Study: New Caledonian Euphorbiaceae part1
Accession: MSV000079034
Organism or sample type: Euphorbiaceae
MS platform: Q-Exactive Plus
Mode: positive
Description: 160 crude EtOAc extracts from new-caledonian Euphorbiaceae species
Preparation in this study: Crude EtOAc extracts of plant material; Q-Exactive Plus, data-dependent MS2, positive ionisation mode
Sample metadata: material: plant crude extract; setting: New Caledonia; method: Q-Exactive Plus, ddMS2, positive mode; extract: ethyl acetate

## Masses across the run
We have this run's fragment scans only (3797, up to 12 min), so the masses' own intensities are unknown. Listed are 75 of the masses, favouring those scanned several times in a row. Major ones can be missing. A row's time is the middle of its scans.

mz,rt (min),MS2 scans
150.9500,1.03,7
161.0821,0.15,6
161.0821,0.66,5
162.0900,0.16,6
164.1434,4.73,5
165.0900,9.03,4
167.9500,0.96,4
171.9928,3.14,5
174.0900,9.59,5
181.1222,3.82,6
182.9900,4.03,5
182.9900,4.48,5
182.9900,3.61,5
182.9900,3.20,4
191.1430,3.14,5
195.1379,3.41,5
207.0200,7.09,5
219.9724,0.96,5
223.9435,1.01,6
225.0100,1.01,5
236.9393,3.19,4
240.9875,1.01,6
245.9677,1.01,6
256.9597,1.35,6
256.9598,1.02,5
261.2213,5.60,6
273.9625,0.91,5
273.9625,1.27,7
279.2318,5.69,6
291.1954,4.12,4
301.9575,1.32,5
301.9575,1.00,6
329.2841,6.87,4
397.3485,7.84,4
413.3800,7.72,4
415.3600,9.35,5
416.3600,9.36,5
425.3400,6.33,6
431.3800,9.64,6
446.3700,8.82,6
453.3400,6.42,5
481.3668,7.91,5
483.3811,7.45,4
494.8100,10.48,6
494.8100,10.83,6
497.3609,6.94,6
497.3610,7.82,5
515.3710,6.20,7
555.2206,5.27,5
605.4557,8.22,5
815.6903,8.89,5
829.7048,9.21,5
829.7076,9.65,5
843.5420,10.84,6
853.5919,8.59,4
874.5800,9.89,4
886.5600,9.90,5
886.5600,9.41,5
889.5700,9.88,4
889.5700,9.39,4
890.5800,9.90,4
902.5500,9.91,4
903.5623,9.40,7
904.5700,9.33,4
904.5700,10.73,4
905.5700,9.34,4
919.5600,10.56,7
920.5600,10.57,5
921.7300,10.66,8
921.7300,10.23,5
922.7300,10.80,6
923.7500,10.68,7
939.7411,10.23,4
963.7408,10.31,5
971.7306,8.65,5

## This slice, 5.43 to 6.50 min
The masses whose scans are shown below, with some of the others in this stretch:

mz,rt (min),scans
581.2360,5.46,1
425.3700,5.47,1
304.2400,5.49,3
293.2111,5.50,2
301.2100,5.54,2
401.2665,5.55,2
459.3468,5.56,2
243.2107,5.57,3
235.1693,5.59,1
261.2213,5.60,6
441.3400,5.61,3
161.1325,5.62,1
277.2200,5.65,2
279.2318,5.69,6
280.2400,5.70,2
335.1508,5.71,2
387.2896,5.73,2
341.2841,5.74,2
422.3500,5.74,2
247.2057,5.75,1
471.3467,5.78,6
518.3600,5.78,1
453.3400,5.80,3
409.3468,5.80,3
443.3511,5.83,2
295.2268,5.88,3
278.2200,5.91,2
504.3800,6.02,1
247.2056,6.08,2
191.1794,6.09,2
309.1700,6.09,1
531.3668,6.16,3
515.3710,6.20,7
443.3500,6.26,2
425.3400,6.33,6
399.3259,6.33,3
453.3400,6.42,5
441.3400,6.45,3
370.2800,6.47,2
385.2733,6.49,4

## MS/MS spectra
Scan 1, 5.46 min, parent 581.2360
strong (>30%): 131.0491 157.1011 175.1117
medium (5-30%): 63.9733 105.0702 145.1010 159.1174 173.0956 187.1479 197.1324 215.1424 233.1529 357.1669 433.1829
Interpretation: By mass alone: 157.1011 C12H13+, 105.0702 C8H9+.

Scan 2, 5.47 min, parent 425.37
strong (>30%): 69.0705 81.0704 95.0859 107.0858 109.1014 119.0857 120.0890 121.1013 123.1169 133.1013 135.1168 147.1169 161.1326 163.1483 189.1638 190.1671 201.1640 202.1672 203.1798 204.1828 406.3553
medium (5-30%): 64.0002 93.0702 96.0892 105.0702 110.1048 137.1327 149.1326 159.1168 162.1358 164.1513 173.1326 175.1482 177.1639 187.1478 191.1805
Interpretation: By mass alone: 119.0857 C9H11+, 109.1014 C8H13+, 107.0858 C8H11+, 95.0859 C7H11+, 81.0704 C6H9+.

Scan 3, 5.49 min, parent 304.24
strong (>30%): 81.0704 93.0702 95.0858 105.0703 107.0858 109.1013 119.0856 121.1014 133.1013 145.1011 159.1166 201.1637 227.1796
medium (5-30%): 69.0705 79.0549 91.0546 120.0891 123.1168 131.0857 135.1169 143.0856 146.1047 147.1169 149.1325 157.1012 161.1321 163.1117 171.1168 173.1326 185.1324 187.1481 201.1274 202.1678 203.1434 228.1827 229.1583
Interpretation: By mass alone: 119.0856 C9H11+, 109.1013 C8H13+, 107.0858 C8H11+, 95.0858 C7H11+, 81.0704 C6H9+.

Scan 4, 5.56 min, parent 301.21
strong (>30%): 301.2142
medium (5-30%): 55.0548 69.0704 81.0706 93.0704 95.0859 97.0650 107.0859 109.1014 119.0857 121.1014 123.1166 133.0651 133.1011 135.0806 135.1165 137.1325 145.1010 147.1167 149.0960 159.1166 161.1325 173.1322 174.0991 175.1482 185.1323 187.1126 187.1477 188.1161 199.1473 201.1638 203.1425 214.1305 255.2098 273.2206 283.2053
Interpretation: By mass alone: 97.0650 C6H9O+, 95.0859 C7H11+, 93.0704 C7H9+, 69.0704 C5H9+, 55.0548 C4H7+.

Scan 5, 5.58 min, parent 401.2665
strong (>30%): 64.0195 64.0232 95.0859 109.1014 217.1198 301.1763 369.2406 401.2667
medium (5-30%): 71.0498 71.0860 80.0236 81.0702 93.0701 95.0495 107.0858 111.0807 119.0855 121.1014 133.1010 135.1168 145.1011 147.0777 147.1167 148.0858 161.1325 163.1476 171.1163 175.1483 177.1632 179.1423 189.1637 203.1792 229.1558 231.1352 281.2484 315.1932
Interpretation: By mass alone: 161.1325 C12H17+, 111.0807 C7H11O+, 109.1014 C8H13+, 107.0858 C8H11+, 95.0859 C7H11+.

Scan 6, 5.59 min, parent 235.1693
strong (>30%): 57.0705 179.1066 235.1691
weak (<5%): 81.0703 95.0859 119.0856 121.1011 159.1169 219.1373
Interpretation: By mass alone: 119.0856 C9H11+, 95.0859 C7H11+, 81.0703 C6H9+.

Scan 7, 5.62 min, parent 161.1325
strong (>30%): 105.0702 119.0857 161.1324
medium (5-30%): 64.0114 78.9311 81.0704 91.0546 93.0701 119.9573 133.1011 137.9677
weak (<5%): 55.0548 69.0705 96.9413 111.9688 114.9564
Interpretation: By mass alone: 119.0857 C9H11+, 105.0702 C8H9+, 93.0701 C7H9+, 91.0546 C7H7+, 81.0704 C6H9+.

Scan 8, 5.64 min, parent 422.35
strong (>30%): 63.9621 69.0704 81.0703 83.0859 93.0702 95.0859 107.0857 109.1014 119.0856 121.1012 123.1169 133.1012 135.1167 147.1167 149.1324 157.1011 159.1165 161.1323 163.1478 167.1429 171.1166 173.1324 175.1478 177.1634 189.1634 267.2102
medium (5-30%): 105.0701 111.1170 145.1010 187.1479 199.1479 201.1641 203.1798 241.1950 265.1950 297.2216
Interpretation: By mass alone: 167.1429 C11H19O+, 161.1323 C12H17+, 109.1014 C8H13+, 107.0857 C8H11+, 95.0859 C7H11+.

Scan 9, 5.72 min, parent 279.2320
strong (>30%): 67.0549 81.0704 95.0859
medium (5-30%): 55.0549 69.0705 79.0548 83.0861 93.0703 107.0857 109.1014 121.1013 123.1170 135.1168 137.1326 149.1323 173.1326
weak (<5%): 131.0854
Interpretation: C18H30O2, seen as [M+H]+: FA 18:3.

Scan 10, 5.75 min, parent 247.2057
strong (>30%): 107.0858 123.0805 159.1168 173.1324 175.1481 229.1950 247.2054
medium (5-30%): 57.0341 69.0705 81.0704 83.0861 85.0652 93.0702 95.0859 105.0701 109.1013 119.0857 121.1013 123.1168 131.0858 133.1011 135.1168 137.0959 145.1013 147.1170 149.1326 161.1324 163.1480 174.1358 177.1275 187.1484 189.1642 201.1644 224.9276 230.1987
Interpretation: Formula C17H26O, ion [M+H]+. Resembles Acetylcedrene (CC(=O)C1=C(C)C2CC3(C1)C(C)CCC3C2(C)C) but not peak for peak; possibly an isomer.

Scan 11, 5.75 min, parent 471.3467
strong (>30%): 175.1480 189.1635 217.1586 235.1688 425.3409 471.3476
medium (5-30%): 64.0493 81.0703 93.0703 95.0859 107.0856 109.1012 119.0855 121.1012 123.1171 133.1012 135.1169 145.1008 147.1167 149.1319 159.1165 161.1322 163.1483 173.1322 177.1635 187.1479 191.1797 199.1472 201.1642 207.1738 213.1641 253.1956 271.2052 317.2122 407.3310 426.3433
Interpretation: [M+H]+ of C30H46O4. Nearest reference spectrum enoxolone, CC1(C(=O)O)CCC2(C)CCC3(C)C(=CC(=O)C4C5(C)CCC(O)C(C)(C)C5CCC43C)C2C1; the fit is partial, so an isomer is as likely. The spectrum does not separate it from CC1(C(=O)O)CCC2(C)CCC3(C)C(=C2C1)CC(=O)C1C2(C)CCC(O)C(C)(C)C2CCC13C.

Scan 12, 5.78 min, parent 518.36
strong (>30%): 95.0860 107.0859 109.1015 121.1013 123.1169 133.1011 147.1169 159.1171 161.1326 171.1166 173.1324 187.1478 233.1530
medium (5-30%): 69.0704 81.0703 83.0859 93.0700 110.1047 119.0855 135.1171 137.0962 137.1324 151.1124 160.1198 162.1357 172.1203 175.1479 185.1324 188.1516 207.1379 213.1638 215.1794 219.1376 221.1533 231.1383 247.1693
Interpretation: By mass alone: 173.1324 C13H17+, 171.1166 C13H15+, 161.1326 C12H17+, 109.1015 C8H13+, 95.0860 C7H11+.

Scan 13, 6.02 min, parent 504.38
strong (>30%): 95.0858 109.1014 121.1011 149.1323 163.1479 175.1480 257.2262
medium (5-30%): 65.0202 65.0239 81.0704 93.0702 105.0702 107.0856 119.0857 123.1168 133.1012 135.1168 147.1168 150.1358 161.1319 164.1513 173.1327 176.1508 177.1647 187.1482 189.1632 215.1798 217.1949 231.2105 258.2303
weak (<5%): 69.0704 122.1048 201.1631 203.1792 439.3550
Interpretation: By mass alone: 163.1479 C12H19+, 149.1323 C11H17+, 109.1014 C8H13+, 107.0856 C8H11+, 95.0858 C7H11+.

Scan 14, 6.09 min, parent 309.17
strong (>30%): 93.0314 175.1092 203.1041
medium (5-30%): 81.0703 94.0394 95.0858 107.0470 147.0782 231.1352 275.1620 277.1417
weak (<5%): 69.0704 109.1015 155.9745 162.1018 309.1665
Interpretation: By mass alone: 95.0858 C7H11+, 81.0703 C6H9+.

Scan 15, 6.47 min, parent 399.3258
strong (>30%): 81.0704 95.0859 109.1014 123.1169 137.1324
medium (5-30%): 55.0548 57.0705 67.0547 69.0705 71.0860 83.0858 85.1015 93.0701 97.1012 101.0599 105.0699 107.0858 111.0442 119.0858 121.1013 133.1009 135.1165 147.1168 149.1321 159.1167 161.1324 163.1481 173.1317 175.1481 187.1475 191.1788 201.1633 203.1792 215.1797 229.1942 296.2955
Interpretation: By mass alone: 149.1321 C11H17+, 137.1324 C10H17+, 109.1014 C8H13+, 95.0859 C7H11+, 81.0704 C6H9+.

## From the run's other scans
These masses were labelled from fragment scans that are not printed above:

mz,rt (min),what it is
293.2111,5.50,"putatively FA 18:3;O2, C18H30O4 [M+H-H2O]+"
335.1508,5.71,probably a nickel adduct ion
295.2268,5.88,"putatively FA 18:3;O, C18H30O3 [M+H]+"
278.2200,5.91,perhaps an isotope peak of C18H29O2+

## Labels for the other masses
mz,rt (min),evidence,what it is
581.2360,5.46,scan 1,no label
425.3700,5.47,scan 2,no label
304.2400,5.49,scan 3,no label
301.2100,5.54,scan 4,no label
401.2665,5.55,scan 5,no label
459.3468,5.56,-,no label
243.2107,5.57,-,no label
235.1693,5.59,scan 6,no label
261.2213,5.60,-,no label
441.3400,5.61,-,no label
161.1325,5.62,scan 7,no label
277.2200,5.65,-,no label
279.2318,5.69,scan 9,"putatively FA 18:3, C18H30O2 [M+H]+"
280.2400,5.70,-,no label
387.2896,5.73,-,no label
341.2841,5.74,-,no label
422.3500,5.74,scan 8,no label
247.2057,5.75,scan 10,"tentatively Acetylcedrene or an isomer, C17H26O [M+H]+"
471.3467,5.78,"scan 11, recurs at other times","tentatively enoxolone or an isomer, C30H46O4 [M+H]+ (perhaps background, or a peak's tail)"
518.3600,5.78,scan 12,no label
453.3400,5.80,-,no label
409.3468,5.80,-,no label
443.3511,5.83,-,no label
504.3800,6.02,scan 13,no label
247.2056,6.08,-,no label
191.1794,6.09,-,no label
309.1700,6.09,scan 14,no label
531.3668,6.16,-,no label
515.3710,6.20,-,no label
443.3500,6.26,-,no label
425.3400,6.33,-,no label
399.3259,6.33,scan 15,no label
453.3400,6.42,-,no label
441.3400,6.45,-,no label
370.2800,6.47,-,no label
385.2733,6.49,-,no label